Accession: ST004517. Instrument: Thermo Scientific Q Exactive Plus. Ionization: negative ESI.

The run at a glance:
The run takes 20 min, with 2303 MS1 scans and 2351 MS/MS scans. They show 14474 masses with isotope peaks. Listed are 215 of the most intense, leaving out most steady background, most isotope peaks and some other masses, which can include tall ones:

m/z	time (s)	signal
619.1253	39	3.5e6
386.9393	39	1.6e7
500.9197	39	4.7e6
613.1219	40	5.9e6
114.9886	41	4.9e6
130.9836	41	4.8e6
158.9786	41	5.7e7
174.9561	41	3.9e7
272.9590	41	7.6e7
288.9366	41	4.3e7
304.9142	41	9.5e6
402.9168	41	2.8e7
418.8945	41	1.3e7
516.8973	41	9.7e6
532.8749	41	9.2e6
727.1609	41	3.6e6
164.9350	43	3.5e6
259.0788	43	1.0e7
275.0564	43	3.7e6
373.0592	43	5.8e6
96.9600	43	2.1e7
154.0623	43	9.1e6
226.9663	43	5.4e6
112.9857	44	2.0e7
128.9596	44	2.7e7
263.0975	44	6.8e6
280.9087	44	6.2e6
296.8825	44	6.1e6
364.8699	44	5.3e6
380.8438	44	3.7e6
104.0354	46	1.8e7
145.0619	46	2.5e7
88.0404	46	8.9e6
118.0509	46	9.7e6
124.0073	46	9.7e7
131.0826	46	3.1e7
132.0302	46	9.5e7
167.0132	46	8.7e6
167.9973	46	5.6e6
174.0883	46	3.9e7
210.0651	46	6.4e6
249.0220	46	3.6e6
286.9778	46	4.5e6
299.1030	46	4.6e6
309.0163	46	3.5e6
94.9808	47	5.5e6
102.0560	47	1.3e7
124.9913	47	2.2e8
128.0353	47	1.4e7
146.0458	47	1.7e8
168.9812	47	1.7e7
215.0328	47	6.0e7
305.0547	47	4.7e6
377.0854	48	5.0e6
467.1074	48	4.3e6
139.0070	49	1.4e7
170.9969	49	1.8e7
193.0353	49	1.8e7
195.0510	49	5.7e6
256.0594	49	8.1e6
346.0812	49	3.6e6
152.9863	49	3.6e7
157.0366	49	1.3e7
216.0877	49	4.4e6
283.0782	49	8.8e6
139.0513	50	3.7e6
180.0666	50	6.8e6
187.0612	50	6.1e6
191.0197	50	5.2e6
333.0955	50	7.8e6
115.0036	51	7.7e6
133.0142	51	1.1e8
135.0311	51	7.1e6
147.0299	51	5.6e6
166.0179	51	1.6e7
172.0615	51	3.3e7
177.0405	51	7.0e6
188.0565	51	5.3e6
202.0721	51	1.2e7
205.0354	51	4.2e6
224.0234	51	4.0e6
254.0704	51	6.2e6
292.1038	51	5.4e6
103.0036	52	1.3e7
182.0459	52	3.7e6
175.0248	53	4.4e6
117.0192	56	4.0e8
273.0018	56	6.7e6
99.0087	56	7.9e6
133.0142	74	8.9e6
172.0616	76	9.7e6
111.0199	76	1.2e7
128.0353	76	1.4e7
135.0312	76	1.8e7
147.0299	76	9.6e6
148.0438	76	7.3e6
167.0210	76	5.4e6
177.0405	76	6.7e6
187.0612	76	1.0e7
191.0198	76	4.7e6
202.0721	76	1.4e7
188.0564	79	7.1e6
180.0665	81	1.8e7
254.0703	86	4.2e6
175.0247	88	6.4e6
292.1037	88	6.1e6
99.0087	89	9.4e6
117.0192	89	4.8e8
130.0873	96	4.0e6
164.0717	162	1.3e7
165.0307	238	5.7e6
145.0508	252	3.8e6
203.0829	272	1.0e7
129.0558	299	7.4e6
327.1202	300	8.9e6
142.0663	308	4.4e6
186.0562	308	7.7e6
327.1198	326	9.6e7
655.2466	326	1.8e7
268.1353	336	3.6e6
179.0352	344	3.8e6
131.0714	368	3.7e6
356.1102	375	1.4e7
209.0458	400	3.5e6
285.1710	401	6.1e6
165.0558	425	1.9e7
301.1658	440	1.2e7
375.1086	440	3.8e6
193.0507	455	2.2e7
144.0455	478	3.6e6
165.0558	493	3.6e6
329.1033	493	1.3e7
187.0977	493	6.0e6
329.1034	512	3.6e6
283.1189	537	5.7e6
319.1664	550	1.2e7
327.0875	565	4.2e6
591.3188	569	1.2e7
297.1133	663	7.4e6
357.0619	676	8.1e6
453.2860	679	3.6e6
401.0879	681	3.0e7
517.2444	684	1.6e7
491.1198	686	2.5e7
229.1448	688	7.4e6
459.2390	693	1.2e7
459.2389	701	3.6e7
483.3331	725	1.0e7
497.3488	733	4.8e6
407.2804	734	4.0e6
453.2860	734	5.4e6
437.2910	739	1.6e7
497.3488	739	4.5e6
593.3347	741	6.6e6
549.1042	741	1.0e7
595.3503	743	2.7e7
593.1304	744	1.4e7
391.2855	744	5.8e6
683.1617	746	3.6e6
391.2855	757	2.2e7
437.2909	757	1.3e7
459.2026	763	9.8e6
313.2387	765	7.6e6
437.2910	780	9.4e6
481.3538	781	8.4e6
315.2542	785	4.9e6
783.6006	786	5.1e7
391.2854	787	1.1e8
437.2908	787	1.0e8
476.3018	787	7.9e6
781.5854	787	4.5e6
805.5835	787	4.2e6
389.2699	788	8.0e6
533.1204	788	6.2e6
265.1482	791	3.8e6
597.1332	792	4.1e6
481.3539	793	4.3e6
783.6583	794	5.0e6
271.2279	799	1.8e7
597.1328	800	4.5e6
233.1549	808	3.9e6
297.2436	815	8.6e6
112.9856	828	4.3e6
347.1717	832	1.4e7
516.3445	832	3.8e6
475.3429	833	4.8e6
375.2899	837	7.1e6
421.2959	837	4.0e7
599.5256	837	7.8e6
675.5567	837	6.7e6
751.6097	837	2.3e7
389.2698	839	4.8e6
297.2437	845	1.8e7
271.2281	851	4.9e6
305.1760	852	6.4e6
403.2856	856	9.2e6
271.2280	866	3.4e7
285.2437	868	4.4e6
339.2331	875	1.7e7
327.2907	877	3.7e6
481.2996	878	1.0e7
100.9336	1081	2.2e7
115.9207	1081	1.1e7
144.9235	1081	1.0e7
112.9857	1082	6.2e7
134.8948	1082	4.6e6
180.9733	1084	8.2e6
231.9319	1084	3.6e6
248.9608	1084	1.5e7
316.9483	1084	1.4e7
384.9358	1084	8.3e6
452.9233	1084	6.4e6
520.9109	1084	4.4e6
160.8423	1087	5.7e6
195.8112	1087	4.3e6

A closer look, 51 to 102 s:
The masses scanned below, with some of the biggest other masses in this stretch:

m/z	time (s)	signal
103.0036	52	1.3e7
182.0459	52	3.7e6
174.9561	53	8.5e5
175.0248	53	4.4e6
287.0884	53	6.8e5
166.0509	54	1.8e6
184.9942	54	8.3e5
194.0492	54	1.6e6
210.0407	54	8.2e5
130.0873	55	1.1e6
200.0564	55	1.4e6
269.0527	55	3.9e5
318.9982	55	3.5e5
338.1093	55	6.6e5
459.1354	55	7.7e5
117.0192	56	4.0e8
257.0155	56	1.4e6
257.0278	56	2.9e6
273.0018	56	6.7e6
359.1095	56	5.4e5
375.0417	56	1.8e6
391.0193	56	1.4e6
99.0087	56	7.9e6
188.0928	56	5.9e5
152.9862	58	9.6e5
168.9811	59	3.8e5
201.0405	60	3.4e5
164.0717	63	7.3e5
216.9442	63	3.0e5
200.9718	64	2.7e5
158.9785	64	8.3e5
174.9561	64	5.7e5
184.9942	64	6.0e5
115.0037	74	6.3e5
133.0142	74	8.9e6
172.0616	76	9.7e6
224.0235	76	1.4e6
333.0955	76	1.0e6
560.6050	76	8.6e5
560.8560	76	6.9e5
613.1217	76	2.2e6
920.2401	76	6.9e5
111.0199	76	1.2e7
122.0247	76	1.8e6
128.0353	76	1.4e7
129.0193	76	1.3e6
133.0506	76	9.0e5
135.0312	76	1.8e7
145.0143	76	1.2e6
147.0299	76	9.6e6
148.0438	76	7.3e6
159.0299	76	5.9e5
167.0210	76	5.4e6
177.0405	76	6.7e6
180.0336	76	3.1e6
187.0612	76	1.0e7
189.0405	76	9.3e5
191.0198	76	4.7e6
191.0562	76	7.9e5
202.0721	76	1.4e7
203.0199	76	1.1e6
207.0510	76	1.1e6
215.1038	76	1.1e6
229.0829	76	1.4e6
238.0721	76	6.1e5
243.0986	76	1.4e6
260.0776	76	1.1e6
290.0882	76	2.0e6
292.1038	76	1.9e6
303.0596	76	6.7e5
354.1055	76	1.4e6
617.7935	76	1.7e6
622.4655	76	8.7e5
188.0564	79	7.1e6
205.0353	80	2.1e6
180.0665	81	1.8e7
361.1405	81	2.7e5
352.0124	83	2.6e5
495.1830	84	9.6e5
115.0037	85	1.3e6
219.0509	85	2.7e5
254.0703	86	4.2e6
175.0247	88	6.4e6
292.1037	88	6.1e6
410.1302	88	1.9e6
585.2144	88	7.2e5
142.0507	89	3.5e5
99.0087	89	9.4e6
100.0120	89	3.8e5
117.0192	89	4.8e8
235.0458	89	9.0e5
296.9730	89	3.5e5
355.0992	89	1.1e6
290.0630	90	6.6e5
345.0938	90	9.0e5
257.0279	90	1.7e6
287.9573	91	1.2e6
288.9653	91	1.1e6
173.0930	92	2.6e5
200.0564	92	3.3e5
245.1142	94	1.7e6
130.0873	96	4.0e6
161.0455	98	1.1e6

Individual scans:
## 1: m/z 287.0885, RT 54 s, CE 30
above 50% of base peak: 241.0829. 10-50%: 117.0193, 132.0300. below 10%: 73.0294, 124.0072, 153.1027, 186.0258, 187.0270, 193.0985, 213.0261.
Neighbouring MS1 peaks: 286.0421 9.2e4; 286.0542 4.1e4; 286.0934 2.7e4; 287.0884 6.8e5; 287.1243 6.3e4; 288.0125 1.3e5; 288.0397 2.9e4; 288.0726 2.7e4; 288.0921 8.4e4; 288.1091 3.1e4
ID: Ion formula probably C11H15N2O7-. A better scan would help confirm this. Confidence 0.81.
Peak formulas, by exact mass:
- 241.0829 C10H13N2O5- (CH2O2 lost)
- 153.1027 C8H13N2O- (C3H2O6 lost)
- 132.0300 C4H6NO4- (C7H9NO3 lost)
- 117.0193 C4H5O4- (C7H10N2O3 lost)
- 73.0294 C3H5O2-

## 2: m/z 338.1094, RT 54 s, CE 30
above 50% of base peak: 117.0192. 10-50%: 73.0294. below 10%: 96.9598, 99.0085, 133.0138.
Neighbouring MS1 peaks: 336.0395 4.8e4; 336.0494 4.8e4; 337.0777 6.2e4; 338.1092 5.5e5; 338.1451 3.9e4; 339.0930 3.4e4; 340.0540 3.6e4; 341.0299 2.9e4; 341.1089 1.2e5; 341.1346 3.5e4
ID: Ion formula probably C12H20NO10-. Confidence 0.58.
Peak formulas, by exact mass:
- 117.0192 C4H5O4-
- 73.0294 C3H5O2-

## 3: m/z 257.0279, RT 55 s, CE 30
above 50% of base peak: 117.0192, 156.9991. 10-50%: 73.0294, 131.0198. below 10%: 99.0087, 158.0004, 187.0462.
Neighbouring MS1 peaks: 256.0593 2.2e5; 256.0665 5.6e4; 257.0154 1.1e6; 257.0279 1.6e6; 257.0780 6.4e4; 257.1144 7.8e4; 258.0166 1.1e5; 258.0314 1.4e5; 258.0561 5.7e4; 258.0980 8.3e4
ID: Likely formula C8H12O8 ([M+Na-2H]-, ion C8H10NaO8-). This ion alone may not settle the call. Confidence 0.92.
Peak formulas, by exact mass:
- 117.0192 C4H5O4- (C4H5NaO4 lost)
- 73.0294 C3H5O2- (C5H5NaO6 lost)

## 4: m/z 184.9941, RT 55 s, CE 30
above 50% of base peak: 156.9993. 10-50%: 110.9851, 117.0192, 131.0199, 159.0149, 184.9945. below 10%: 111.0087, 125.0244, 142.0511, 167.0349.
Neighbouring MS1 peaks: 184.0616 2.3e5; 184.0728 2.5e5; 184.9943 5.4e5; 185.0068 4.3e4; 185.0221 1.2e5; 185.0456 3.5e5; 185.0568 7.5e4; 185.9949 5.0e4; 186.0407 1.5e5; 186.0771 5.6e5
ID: Mass differences fit CO to 156.9993. The spectrum may be mixed.

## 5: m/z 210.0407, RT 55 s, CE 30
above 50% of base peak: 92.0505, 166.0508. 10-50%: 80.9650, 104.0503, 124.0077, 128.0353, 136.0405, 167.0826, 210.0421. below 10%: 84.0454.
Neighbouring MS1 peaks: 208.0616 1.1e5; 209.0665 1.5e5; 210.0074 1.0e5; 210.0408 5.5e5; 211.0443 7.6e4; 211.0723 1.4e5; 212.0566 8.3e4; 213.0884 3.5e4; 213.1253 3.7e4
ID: Likely formula C9H9NO5 ([M-H]-, ion C9H8NO5-). Confidence 0.89.
Candidates for C9H9NO5 [M-H]-, with the chance of each:
- 0.06 4-(2-hydroxyethyl)pyridine-2,6-dicarboxylic acid, O=C(O)c1cc(CCO)cc(C(=O)O)n1
- 0.04 O=C(O)C(=O)C=CC1=CNC(C(=O)O)C1
- 0.90 other
Peak formulas, by exact mass:
- 210.0421 C9H8NO5- (precursor)
- 166.0508 C8H8NO3- (CO2 lost)
- 136.0405 C7H6NO2- (C2H2O3 lost)
- 128.0353 C5H6NO3- (C4H2O2 lost)
- 104.0503 C7H6N- (C2H2O5 lost)
- 92.0505 C6H6N- (C3H2O5 lost)

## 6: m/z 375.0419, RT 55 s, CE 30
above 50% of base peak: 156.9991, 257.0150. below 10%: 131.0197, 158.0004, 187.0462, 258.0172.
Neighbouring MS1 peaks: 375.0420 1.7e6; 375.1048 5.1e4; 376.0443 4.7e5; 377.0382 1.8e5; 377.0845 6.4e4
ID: C18H10F3N2O2S- fits the precursor's mass; [M-H]- of C18H11F3N2O2S. Structure not assigned.

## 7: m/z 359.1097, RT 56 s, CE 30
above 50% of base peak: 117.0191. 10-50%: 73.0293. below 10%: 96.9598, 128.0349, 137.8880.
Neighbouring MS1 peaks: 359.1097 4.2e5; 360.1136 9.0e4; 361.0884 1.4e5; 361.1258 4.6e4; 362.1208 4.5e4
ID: Ion formula probably C14H19N2O9-. This ion alone may not settle the call. Confidence 0.73.
Peak formulas, by exact mass:
- 117.0191 C4H5O4-
- 73.0293 C3H5O2-

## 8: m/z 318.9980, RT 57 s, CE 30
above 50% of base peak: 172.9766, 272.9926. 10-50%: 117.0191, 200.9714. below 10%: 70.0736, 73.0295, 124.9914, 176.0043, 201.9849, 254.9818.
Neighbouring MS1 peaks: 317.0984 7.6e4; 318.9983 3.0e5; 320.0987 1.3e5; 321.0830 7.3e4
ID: Reads as inorganic or metal-containing ion. Confidence 0.80.

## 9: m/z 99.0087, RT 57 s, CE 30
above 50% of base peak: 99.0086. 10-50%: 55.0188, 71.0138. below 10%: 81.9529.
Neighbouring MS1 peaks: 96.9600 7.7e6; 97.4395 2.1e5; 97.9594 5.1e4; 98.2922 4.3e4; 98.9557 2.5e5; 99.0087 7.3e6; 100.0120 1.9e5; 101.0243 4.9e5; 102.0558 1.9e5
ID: Likely formula C4H4O3 ([M-H]-, ion C4H3O3-). Confidence 0.95.
Candidates for C4H4O3 [M-H]-, with the chance of each:
- 0.30 Succinic anhydride, O=C1CCC(=O)O1
- 0.13 Vinylglyoxylate, C=CC(=O)C(=O)O
- 0.04 4-oxobut-3-enoic acid, O=C=CCC(=O)O
- 0.53 other
Peak formulas, by exact mass:
- 99.0086 C4H3O3- (precursor)
- 71.0138 C3H3O2- (CO lost)
- 55.0188 C3H3O- (CO2 lost)

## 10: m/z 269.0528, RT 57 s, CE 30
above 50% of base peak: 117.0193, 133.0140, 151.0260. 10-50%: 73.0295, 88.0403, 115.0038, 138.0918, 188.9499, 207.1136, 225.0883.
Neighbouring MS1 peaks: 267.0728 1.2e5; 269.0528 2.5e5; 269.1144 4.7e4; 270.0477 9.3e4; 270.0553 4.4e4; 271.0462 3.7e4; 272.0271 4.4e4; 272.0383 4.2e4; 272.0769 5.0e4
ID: Ion formula probably C8H13O10-. This ion alone may not settle the call.

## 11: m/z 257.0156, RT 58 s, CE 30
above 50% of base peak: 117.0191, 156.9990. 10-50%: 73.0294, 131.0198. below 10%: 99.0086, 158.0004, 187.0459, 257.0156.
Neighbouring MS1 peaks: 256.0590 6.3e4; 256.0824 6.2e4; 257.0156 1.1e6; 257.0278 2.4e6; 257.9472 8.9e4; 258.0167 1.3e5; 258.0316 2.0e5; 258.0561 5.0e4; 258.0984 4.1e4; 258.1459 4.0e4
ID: Appears at about the same time as scan 6, which has this ion among its fragments, so it may be a piece broken off in the ion source. Going by this scan only: Not annotated. The spectrum may be mixed.

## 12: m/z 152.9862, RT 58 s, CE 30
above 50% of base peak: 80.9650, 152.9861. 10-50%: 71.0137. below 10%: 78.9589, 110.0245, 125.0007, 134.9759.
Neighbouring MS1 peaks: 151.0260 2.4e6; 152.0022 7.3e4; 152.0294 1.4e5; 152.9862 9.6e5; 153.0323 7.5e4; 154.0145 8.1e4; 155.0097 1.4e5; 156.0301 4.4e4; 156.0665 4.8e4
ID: [M-H]- of C3H6O5S; best candidate, uncertain: 3-Sulfopropanoic acid, O=C(O)CCS(=O)(=O)O. Confidence 0.56.
Candidates for C3H6O5S [M-H]-, with the chance of each:
- 0.56 3-Sulfopropanoic acid, O=C(O)CCS(=O)(=O)O
- 0.05 3-hydroxy-2-oxopropane-1-sulfonic acid, O=C(CO)CS(=O)(=O)O
- 0.39 other
Peak formulas, by exact mass:
- 152.9861 C3H5O5S- (precursor)
- 80.9650 HO3S- (C3H4O2 lost)
- 71.0137 C3H3O2- (H2O3S lost)

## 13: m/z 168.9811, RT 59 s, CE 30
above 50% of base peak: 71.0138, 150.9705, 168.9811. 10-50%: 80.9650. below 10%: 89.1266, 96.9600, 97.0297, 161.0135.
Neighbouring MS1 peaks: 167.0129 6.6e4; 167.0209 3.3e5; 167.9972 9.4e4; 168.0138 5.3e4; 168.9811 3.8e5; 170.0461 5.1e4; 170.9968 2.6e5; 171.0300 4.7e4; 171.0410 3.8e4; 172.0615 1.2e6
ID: [M-H]- of C3H6O6S, probably 3-sulfolactic acid, O=C(O)C(O)CS(=O)(=O)O. Confidence 0.76.
Candidates for C3H6O6S [M-H]-, with the chance of each:
- 0.76 3-sulfolactic acid, O=C(O)C(O)CS(=O)(=O)O
- 0.24 other
Peak formulas, by exact mass:
- 168.9811 C3H5O6S- (precursor)
- 150.9705 C3H3O5S- (H2O lost)
- 96.9600 HO4S- (C3H4O2 lost)
- 80.9650 HO3S- (C3H4O3 lost)
- 71.0138 C3H3O2- (H2O4S lost)

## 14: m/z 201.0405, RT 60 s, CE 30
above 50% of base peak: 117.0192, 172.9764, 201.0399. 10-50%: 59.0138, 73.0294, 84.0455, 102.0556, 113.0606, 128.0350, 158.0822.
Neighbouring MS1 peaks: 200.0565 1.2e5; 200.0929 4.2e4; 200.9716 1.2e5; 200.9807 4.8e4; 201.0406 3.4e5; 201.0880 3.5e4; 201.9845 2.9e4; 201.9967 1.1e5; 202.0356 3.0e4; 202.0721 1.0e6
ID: Ion formula probably C8H9O6-.

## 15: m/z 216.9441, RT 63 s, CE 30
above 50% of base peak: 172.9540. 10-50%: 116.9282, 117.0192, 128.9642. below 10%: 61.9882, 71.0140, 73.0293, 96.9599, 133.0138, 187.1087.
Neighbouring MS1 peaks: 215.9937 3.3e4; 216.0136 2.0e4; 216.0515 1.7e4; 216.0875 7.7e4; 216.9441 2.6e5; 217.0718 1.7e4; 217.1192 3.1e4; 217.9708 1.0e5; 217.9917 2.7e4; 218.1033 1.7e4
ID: Reads as inorganic or metal-containing ion. Confidence 0.80.

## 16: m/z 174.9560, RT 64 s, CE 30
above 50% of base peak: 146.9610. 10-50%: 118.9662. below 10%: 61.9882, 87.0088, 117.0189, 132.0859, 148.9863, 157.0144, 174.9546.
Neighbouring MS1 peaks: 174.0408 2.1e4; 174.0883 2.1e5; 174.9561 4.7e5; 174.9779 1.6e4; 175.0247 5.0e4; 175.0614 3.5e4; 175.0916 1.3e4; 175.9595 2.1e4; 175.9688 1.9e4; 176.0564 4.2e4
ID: Reads as inorganic or metal-containing ion. Confidence 0.80.

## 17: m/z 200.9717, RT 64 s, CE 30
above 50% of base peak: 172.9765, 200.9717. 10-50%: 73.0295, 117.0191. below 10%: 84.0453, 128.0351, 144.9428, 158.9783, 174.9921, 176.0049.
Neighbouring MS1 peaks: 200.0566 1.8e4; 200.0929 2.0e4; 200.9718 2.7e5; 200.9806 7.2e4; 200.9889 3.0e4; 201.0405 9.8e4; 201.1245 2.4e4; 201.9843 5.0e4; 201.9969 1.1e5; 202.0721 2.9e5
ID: Mass differences fit CO to 172.9765.

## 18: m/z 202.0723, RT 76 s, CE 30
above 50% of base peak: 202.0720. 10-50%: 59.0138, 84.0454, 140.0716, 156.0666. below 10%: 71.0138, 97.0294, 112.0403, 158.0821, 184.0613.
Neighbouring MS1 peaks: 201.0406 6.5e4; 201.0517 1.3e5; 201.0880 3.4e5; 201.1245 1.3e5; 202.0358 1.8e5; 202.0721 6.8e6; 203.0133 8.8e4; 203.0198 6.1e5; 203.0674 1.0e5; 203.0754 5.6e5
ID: The ion is C8H12NO5-. Confidence 1.00.
Peak formulas, by exact mass:
- 202.0720 C8H12NO5- (precursor)
- 184.0613 C8H10NO4- (H2O lost)
- 158.0821 C7H12NO3- (CO2 lost)
- 156.0666 C7H10NO3- (CH2O2 lost)
- 140.0716 C7H10NO2- (CH2O3 lost)
- 112.0403 C5H6NO2- (C3H6O3 lost)
- 97.0294 C5H5O2- (C3H7NO3 lost)
- 84.0454 C4H6NO- (C4H6O4 lost)
- 71.0138 C3H3O2- (C5H9NO3 lost)
- 59.0138 C2H3O2- (C6H9NO3 lost)

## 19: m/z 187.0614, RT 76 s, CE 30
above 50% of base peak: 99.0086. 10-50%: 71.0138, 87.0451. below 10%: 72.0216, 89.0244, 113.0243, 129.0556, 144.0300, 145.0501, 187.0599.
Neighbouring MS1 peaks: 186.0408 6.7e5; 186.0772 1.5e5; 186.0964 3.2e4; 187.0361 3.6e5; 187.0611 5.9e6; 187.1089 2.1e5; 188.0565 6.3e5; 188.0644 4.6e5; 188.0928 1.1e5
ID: Likely formula C8H12O5 ([M-H]-, ion C8H11O5-). Confidence 0.97.
Peak formulas, by exact mass:
- 187.0599 C8H11O5- (precursor)
- 129.0556 C6H9O3- (C2H2O2 lost)
- 113.0243 C5H5O3- (C3H6O2 lost)
- 99.0086 C4H3O3- (C4H8O2 lost)
- 87.0451 C4H7O2- (C4H4O3 lost)
- 71.0138 C3H3O2- (C5H8O3 lost)

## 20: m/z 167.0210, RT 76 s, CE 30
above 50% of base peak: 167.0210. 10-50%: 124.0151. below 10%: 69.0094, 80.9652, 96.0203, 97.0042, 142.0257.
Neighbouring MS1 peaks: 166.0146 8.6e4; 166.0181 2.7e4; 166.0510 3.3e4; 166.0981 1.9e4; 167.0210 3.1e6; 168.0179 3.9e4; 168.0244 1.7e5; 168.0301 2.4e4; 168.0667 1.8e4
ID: [M-H]-, C5H4N4O3, O=c1[nH]c(=O)c2[nH]c(=O)[nH]c2[nH]1, Uric acid [level 2]. Compound class: Organoheterocyclic compounds > Imidazopyrimidines.
Peak formulas, by exact mass:
- 167.0210 C5H3N4O3- (precursor)
- 124.0151 C4H2N3O2- (HNCO lost)
- 97.0042 C3HN2O2- (C2H2N2O lost)
- 96.0203 C3H2N3O- (C2HNO2 lost)
- 69.0094 C2HN2O- (C3H2N2O2 lost)

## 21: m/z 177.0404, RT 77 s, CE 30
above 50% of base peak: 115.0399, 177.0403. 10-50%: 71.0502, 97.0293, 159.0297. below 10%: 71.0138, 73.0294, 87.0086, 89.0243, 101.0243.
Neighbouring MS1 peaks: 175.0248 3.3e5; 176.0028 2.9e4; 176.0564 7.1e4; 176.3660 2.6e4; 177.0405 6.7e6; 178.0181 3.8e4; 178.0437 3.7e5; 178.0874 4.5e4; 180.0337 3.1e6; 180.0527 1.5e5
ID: Likely formula C6H10O6 ([M-H]-, ion C6H9O6-). Confidence 0.97.
Candidates for C6H10O6 [M-H]-, with the chance of each:
- 0.10 3,3-dihydroxyhexanedioic acid, O=C(O)CCC(O)(O)CC(=O)O
- 0.07 3-hydroxy-3-(hydroxymethyl)pentanedioic acid, O=C(O)CC(O)(CO)CC(=O)O (in silico)
- 0.04 2-(1,2-dihydroxyethyl)butanedioic acid, O=C(O)CC(C(=O)O)C(O)CO
- 0.03 3,4-dihydroxyhexanedioic acid, O=C(O)CC(O)C(O)CC(=O)O (in silico)
- 0.76 other
Peak formulas, by exact mass:
- 177.0403 C6H9O6- (precursor)
- 159.0297 C6H7O5- (H2O lost)
- 115.0399 C5H7O3- (CH2O3 lost)
- 97.0293 C5H5O2- (CH4O4 lost)
- 89.0243 C3H5O3- (C3H4O3 lost)
- 87.0086 C3H3O3- (C3H6O3 lost)
- 73.0294 C3H5O2- (C3H4O4 lost)
- 71.0502 C4H7O- (C2H2O5 lost)
- 71.0138 C3H3O2- (C3H6O4 lost)

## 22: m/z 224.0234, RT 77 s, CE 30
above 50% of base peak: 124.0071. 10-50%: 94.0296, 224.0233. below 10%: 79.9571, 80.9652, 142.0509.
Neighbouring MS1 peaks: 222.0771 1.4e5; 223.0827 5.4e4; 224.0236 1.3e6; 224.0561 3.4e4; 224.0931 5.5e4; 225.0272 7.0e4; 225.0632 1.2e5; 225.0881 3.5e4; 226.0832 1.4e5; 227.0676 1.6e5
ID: Likely formula C6H11NO6S ([M-H]-, ion C6H10NO6S-). Confidence 0.99. Likely class: Fatty Acyls.
Candidates for C6H11NO6S [M-H]-, with the chance of each:
- 0.49 succinoyltaurine, O=C(O)CCC(=O)NCCS(=O)(=O)O
- 0.51 other
Peak formulas, by exact mass:
- 224.0233 C6H10NO6S- (precursor)
- 124.0071 C2H6NO3S- (C4H4O3 lost)
- 94.0296 C5H4NO-

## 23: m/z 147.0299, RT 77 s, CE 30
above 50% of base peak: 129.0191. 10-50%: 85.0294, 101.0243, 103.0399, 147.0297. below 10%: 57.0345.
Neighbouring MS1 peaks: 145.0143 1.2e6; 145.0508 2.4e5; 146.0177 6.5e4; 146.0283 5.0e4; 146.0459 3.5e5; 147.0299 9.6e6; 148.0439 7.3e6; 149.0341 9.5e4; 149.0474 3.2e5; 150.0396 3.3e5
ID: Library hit: 2-Hydroxyglutaric acid; C5H8O5; [M-H]-; O=C(O)CCC(O)C(=O)O. Could also be 3-Hydroxyglutaric acid (O=C(O)CC(O)CC(=O)O).
Peak formulas, by exact mass:
- 147.0297 C5H7O5- (precursor)
- 129.0191 C5H5O4- (H2O lost)
- 103.0399 C4H7O3- (CO2 lost)
- 101.0243 C4H5O3- (CH2O2 lost)
- 85.0294 C4H5O2- (CH2O3 lost)
- 57.0345 C3H5O- (C2H2O4 lost)

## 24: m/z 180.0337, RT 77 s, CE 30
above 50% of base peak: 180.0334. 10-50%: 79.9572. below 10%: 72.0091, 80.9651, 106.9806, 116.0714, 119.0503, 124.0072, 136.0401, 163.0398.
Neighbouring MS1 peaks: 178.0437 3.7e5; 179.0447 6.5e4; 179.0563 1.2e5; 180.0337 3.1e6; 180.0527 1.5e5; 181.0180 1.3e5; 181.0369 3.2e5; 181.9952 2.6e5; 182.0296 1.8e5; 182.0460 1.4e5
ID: Likely formula C5H11NO4S ([M-H]-, ion C5H10NO4S-). Confidence 0.94.
Candidates for C5H11NO4S [M-H]-, with the chance of each:
- 0.34 2-(propanoylamino)ethanesulfonic acid, CCC(=O)NCCS(=O)(=O)O
- 0.29 Acamprosate, CC(=O)NCCCS(=O)(=O)O
- 0.07 2-(2-oxopropylamino)ethanesulfonic acid, CC(=O)CNCCS(=O)(=O)O
- 0.30 other
Peak formulas, by exact mass:
- 180.0334 C5H10NO4S- (precursor)
- 124.0072 C2H6NO3S- (C3H4O lost)
- 116.0714 C5H10NO2- (O2S lost)
- 106.9806 C2H3O3S- (C3H7NO lost)
- 80.9651 HO3S- (C5H9NO lost)
- 72.0091 C2H2NO2- (C3H8O2S lost)

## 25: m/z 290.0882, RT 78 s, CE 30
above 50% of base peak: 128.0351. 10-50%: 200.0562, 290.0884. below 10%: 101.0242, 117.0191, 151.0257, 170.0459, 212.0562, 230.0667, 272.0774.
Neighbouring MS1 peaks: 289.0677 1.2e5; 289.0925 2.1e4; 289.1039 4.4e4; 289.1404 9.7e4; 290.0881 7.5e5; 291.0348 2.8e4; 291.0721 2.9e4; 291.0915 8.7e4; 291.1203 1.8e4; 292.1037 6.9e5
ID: Likely formula C11H17NO8 ([M-H]-, ion C11H16NO8-). Confidence 0.96. Likely class: Carboxylic acids and derivatives.
Candidates for C11H17NO8 [M-H]-, with the chance of each:
- 0.20 O=C(O)C1CCC(=O)N1CC1(O)OCC(O)C(O)C1O
- 0.15 N-Fructosyl pyroglutamate, O=C(O)C1CCC(=O)N1CC1(O)OC(CO)C(O)C1O
- 0.09 O=C(CN1C(=O)CCC1C(=O)O)C(O)C(O)C(O)CO
- 0.03 O=CC(O)C(O)C(O)C(O)COC(=O)C1CCC(=O)N1
- 0.53 other
Peak formulas, by exact mass:
- 290.0884 C11H16NO8- (precursor)
- 230.0667 C9H12NO6- (C2H4O2 lost)
- 200.0562 C8H10NO5- (C3H6O3 lost)
- 170.0459 C7H8NO4- (C4H8O4 lost)
- 128.0351 C5H6NO3- (C6H10O5 lost)

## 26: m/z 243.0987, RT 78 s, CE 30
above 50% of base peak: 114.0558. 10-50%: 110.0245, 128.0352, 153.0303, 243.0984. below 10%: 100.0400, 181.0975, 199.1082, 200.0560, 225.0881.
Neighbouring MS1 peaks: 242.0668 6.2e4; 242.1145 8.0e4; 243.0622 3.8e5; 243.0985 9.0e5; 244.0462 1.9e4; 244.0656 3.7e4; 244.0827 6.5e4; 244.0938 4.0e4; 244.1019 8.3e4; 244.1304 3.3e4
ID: The ion is C10H15N2O5-. Confidence 1.00. Likely class: Carboxylic acids and derivatives.
Peak formulas, by exact mass:
- 243.0984 C10H15N2O5- (precursor)
- 225.0881 C10H13N2O4- (H2O lost)
- 200.0560 C8H10NO5- (C2H5N lost)
- 199.1082 C9H15N2O3- (CO2 lost)
- 181.0975 C9H13N2O2- (CH2O3 lost)
- 153.0303 C6H5N2O3- (C4H10O2 lost)
- 128.0352 C5H6NO3- (C5H9NO2 lost)
- 114.0558 C5H8NO2- (C5H7NO3 lost)
- 110.0245 C5H4NO2- (C5H11NO3 lost)
- 100.0400 C4H6NO2- (C6H9NO3 lost)

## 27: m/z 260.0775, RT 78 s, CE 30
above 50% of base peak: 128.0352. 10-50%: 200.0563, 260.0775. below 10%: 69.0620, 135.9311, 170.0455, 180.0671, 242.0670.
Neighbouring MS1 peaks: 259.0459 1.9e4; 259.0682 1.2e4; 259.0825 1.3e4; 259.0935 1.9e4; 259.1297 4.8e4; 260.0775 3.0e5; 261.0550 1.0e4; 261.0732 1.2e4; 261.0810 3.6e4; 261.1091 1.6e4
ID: The ion is C10H14NO7-. Confidence 1.00. Likely class: Carboxylic acids and derivatives.
Peak formulas, by exact mass:
- 260.0775 C10H14NO7- (precursor)
- 242.0670 C10H12NO6- (H2O lost)
- 200.0563 C8H10NO5- (C2H4O2 lost)
- 170.0455 C7H8NO4- (C3H6O3 lost)
- 128.0352 C5H6NO3- (C5H8O4 lost)

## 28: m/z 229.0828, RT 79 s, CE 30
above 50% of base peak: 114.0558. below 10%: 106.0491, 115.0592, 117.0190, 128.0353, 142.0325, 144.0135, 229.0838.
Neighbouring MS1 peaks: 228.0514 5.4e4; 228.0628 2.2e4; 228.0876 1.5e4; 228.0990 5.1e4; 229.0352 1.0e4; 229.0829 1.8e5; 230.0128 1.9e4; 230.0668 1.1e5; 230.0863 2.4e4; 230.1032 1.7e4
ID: Likely formula C9H14N2O5 ([M-H]-, ion C9H13N2O5-). Confidence 0.99. Likely class: Carboxylic acids and derivatives.
Candidates for C9H14N2O5 [M-H]-, with the chance of each:
- 0.48 Aspartyl-proline, NC(CC(=O)O)C(=O)N1CCCC1C(=O)O
- 0.52 other
Peak formulas, by exact mass:
- 229.0838 C9H13N2O5- (precursor)
- 128.0353 C5H6NO3- (C4H7NO2 lost)
- 114.0558 C5H8NO2- (C4H5NO3 lost)

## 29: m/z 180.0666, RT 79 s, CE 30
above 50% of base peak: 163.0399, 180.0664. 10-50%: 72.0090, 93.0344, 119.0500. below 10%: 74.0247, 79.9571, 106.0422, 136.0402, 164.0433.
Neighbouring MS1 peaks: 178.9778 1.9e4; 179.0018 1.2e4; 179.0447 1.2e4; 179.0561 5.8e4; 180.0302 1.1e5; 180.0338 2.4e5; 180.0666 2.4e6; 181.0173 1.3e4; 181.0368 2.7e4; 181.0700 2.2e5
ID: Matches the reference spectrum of Tyrosine. Formula C9H11NO3, ion [M-H]-, structure NC(Cc1ccc(O)cc1)C(=O)O.
Peak formulas, by exact mass:
- 180.0664 C9H10NO3- (precursor)
- 163.0399 C9H7O3- (NH3 lost)
- 119.0500 C8H7O- (CH3NO2 lost)
- 93.0344 C6H5O- from *c1ccc(O)cc1
- 74.0247 C2H4NO2- glycinate
- 72.0090 C2H2NO2- (C7H8O lost)

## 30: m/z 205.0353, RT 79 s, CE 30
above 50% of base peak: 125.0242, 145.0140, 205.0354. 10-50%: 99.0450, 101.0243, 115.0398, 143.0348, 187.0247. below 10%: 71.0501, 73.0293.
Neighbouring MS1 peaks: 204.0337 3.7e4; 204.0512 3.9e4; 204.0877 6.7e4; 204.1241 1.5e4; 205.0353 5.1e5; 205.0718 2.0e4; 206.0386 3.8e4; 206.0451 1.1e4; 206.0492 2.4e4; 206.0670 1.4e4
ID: The ion is C7H9O7-. Confidence 1.00.
Peak formulas, by exact mass:
- 205.0354 C7H9O7- (precursor)
- 187.0247 C7H7O6- (H2O lost)
- 145.0140 C5H5O5- (C2H4O2 lost)
- 143.0348 C6H7O4- (CH2O3 lost)
- 125.0242 C6H5O3- (CH4O4 lost)
- 115.0398 C5H7O3- (C2H2O4 lost)
- 101.0243 C4H5O3- (C3H4O4 lost)
- 99.0450 C5H7O2- (C2H2O5 lost)
- 73.0293 C3H5O2- (C4H4O5 lost)

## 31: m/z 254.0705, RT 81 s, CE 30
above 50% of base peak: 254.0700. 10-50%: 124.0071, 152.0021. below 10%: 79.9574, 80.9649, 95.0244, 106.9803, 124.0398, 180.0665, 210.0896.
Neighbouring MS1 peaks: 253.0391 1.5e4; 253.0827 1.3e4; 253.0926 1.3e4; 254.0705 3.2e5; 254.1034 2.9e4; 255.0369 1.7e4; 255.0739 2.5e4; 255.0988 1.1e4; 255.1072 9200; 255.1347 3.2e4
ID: The ion is C8H16NO6S-. Confidence 1.00.
Peak formulas, by exact mass:
- 254.0700 C8H16NO6S- (precursor)
- 152.0021 C3H6NO4S- (C5H10O2 lost)
- 124.0398 C6H6NO2-
- 124.0071 C2H6NO3S- (C6H10O3 lost)
- 106.9803 C2H3O3S- (C6H13NO3 lost)
- 80.9649 HO3S- (C8H15NO3 lost)

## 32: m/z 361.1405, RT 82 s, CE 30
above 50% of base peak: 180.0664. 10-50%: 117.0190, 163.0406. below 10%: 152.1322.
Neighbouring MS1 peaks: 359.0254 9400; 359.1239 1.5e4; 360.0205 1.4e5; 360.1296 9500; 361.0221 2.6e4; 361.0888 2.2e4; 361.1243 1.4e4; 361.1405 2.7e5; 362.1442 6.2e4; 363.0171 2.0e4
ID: Appears at about the same time as scan 29, and the two masses fit one molecule, C9H11NO3, as [M-H]- there and [2M-H]- here. So this ion is probably C18H21N2O6-.
Peak formulas, by exact mass:
- 180.0664 C9H10NO3- (C9H11NO3 lost)
- 163.0406 C9H7O3- (C9H14N2O3 lost)
- 117.0190 C4H5O4-

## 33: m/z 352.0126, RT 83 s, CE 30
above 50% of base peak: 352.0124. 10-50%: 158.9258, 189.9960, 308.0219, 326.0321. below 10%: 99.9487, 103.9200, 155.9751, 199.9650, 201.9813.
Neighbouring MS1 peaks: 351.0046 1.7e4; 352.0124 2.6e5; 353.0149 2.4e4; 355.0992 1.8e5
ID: Ion formula probably C11H8F2NO10-. Confidence 0.51.
Peak formulas, by exact mass:
- 352.0124 C11H8F2NO10- (precursor)
- 308.0219 C10H8F2NO8- (CO2 lost)
- 201.9813 C3H2F2NO7- (C8H6O3 lost)
- 199.9650 C3F2NO7- (C8H8O3 lost)
- 189.9960 C6H2F2NO4- (C5H6O6 lost)
- 155.9751 C2F2NO5- (C9H8O5 lost)

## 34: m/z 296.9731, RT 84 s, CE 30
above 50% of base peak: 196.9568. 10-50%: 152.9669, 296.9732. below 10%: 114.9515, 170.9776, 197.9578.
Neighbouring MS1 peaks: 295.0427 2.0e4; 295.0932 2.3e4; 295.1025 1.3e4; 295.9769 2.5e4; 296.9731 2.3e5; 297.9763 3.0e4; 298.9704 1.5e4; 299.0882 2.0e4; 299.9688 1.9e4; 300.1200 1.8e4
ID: Reads as inorganic or metal-containing ion. Confidence 0.80.

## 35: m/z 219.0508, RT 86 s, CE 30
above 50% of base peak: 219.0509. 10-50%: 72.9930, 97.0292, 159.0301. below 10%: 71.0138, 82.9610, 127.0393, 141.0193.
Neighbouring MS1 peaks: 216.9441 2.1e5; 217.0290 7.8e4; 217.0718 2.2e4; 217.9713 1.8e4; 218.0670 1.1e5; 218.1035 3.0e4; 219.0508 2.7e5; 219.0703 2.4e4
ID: Ion formula probably C8H11O7-. Confidence 0.87.
Peak formulas, by exact mass:
- 219.0509 C8H11O7- (precursor)
- 159.0301 C6H7O5- (C2H4O2 lost)
- 141.0193 C6H5O4- (C2H6O3 lost)
- 127.0393 C6H7O3- (C2H4O4 lost)
- 97.0292 C5H5O2- (C3H6O5 lost)
- 72.9930 C2HO3- (C6H10O4 lost)
- 71.0138 C3H3O2- (C5H8O5 lost)

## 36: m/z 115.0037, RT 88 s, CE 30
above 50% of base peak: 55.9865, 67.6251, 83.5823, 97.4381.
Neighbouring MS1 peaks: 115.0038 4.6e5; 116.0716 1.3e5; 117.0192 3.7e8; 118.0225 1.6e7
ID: The ion is C4H3O4-. A better scan would help confirm this. Some main peaks are unassigned, so the spectrum may be mixed.

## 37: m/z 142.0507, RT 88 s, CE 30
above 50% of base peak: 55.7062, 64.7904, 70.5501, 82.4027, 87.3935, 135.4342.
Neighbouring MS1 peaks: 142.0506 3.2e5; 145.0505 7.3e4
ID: The ion is C6H8NO3-. A better scan would help confirm this. Some main peaks are unassigned, so the spectrum may be mixed.

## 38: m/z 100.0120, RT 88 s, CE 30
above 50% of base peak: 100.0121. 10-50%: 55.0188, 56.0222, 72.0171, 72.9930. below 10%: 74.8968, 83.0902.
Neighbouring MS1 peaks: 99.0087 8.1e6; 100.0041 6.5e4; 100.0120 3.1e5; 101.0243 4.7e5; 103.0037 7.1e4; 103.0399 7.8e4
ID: Ion formula probably C4H3O3-. The selected precursor is its M+1 isotope peak.

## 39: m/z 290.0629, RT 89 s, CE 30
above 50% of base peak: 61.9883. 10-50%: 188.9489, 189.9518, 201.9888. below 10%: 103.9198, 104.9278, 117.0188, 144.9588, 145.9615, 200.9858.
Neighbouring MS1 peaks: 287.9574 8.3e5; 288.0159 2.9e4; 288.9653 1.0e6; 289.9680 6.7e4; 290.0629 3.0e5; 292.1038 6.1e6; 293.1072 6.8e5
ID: Ranked ion formulas (unconfirmed): C9H12N3O8-, score 0.22.

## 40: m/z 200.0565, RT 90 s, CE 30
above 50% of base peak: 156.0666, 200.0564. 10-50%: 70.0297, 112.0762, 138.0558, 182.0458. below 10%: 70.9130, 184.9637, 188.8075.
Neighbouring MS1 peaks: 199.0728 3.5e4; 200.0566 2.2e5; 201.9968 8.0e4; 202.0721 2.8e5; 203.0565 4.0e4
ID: [M-H]- of C8H11NO5; best candidate, uncertain: 2-(prop-2-enoylamino)pentanedioic acid, C=CC(=O)NC(CCC(=O)O)C(=O)O. Confidence 0.55. Likely class: Carboxylic acids and derivatives.
Candidates for C8H11NO5 [M-H]-, with the chance of each:
- 0.55 2-(prop-2-enoylamino)pentanedioic acid, C=CC(=O)NC(CCC(=O)O)C(=O)O
- 0.03 O=CC=CNC(CCC(=O)O)C(=O)O (in silico)
- 0.42 other
Peak formulas, by exact mass:
- 200.0564 C8H10NO5- (precursor)
- 182.0458 C8H8NO4- (H2O lost)
- 156.0666 C7H10NO3- (CO2 lost)
- 138.0558 C7H8NO2- (CH2O3 lost)
- 112.0762 C6H10NO- (C2O4 lost)
- 70.0297 C3H4NO- (C5H6O4 lost)

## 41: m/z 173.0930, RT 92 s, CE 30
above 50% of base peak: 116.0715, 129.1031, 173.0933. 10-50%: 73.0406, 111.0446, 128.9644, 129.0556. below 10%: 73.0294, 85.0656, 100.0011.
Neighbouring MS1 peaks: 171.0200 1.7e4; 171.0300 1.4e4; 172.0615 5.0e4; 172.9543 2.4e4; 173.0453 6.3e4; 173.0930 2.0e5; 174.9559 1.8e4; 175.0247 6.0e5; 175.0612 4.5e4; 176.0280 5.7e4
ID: Tentatively Gly-Val, CC(C)C(NC(=O)CN)C(=O)O or a related isomer (C7H14N2O3, [M-H]-). Confidence 0.52. Likely class: Carboxylic acids and derivatives.
Peak formulas, by exact mass:
- 173.0933 C7H13N2O3- (precursor)
- 129.1031 C6H13N2O- (CO2 lost)
- 129.0556 C6H9O3- (CH4N2 lost)
- 116.0715 C5H10NO2- (C2H3NO lost)
- 111.0446 C6H7O2- (CH6N2O lost)
- 85.0656 C5H9O- (C2H4N2O2 lost)
- 73.0406 C2H5N2O- (C5H8O2 lost)
- 73.0294 C3H5O2- (C4H8N2O lost)

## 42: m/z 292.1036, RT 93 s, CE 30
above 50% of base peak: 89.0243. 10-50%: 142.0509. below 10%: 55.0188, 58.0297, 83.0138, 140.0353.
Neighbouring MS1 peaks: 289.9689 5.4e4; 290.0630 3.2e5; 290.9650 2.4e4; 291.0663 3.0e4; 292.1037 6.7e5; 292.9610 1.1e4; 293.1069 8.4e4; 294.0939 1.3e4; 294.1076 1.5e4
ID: Likely formula C11H19NO8 ([M-H]-, ion C11H18NO8-). Confidence 0.99.
Candidates for C11H19NO8 [M-H]-, with the chance of each:
- 0.75 N-Acetylmuramic acid, CC(=O)NC(C=O)C(OC(C)C(=O)O)C(O)C(O)CO
- 0.03 CC(=O)OC1OC(CO)C(O)C(OC(C)C(=O)O)C1N
- 0.22 other
Peak formulas, by exact mass:
- 142.0509 C6H8NO3- (C5H10O5 lost)
- 89.0243 C3H5O3-
- 83.0138 C4H3O2-

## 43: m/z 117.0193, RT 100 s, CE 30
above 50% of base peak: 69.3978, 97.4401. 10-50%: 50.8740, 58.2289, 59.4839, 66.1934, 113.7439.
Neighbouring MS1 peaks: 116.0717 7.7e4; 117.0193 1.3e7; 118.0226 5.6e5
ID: The ion is C4H5O4-. A better scan would help confirm this. Some main peaks are unassigned, so the spectrum may be mixed.

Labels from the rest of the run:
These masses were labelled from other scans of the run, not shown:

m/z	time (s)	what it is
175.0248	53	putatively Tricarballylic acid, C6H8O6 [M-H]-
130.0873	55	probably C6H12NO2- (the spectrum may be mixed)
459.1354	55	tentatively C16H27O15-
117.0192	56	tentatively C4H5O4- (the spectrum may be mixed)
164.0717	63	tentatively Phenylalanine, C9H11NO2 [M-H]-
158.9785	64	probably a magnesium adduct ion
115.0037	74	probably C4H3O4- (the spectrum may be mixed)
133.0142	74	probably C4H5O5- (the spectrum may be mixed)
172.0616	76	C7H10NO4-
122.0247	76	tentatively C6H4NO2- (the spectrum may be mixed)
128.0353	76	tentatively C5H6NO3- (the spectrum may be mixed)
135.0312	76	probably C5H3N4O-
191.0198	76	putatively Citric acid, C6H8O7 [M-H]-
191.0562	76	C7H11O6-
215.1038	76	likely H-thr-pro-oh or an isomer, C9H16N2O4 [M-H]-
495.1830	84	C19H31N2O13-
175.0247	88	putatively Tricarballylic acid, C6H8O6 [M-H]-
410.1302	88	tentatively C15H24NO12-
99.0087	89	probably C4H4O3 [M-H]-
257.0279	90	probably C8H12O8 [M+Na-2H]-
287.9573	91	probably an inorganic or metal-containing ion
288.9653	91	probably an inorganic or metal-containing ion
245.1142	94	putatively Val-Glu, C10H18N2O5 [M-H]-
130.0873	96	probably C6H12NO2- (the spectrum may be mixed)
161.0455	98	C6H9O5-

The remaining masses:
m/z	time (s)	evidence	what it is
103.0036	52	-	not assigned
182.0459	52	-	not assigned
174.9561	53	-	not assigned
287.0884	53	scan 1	tentatively C11H15N2O7-
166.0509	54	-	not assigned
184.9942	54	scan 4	not assigned
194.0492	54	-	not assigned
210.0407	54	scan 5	probably C9H9NO5 [M-H]-
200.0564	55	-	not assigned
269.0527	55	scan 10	tentatively C8H13O10-
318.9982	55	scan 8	probably an inorganic or metal-containing ion
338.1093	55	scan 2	tentatively C12H20NO10-
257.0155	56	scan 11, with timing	probably an in-source fragment of the molecule that gives 375.0417 (C18H11F3N2O2S)
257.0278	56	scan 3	probably C8H12O8 [M+Na-2H]-
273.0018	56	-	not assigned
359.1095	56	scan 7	tentatively C14H19N2O9-
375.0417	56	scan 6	probably C18H11F3N2O2S [M-H]-
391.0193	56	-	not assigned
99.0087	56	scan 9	probably C4H4O3 [M-H]-
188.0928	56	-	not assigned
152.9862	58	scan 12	tentatively 3-Sulfopropanoic acid, C3H6O5S [M-H]-
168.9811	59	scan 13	likely 3-sulfolactic acid, C3H6O6S [M-H]-
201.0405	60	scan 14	tentatively C8H9O6-
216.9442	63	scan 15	probably an inorganic or metal-containing ion
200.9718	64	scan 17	not assigned
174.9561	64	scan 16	probably an inorganic or metal-containing ion
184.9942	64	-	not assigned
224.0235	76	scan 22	probably C6H11NO6S [M-H]-
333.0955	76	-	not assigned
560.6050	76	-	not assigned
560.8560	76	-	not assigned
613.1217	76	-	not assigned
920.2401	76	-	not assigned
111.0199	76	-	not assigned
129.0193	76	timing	probably [M-H-H2O]- of the molecule that gives 147.0299 (putatively 2-Hydroxyglutaric acid or an isomer)
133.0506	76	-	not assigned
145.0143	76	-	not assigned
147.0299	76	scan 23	putatively 2-Hydroxyglutaric acid or an isomer, C5H8O5 [M-H]-
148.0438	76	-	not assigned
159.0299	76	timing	probably [M-H-H2O]- of the molecule that gives 177.0405 (C6H10O6)
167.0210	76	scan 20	putatively Uric acid, C5H4N4O3 [M-H]-
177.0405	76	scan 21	probably C6H10O6 [M-H]-
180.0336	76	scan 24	probably C5H11NO4S [M-H]-
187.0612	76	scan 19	probably C8H12O5 [M-H]-
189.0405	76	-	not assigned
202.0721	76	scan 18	C8H12NO5-
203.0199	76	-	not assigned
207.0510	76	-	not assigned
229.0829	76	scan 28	probably C9H14N2O5 [M-H]-
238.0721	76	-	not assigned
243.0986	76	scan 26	C10H15N2O5-
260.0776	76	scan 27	C10H14NO7-
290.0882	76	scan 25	probably C11H17NO8 [M-H]-
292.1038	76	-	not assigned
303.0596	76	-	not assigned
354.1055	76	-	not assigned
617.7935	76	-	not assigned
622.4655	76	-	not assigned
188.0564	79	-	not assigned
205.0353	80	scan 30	C7H9O7-
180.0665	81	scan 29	putatively Tyrosine, C9H11NO3 [M-H]-
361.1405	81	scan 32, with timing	probably [2M-H]- of the molecule that gives 180.0665 (putatively Tyrosine)
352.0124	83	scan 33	tentatively C11H8F2NO10-
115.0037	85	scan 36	probably C4H3O4- (the spectrum may be mixed)
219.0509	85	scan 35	tentatively C8H11O7-
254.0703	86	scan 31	C8H16NO6S-
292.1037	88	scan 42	probably C11H19NO8 [M-H]-
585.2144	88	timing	probably [2M-H]- of the molecule that gives 292.1037 (C11H19NO8)
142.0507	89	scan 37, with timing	C6H8NO3-, probably an in-source fragment of the molecule that gives 292.1037 (C11H19NO8)
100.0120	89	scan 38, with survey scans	probably an isotope peak of 99.0087
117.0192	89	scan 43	probably C4H5O4- (the spectrum may be mixed)
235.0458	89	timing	probably [M-H]- of the molecule that gives 257.0279 (C8H12O8)
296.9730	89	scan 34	probably an inorganic or metal-containing ion
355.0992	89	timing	probably [M+NO3]- of the molecule that gives 292.1037 (C11H19NO8)
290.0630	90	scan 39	not assigned
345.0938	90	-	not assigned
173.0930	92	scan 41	tentatively Gly-Val or an isomer, C7H14N2O3 [M-H]-
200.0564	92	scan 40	tentatively 2-(prop-2-enoylamino)pentanedioic acid, C8H11NO5 [M-H]-

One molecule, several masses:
- At 56 s, 2 masses probably come from one molecule, C18H11F3N2O2S: 375.0417 [M-H]- and 257.0155 fragment.
- At 76 s, 2 masses probably come from one molecule, putatively 2-Hydroxyglutaric acid or an isomer (C5H8O5): 147.0299 [M-H]- and 129.0193 [M-H-H2O]-.
- At 76 s, 2 masses probably come from one molecule, C6H10O6: 177.0405 [M-H]- and 159.0299 [M-H-H2O]-.
- At 81 s, 2 masses probably come from one molecule, putatively Tyrosine (C9H11NO3): 180.0665 [M-H]- and 361.1405 [2M-H]-.
- At 88 s, 4 masses probably come from one molecule, C11H19NO8: 292.1037 [M-H]-, 355.0992 [M+NO3]-, 585.2144 [2M-H]- and 142.0507 fragment.
- At 90 s, 2 masses probably come from one molecule, C8H12O8: 257.0279 [M+Na-2H]- and 235.0458 [M-H]-.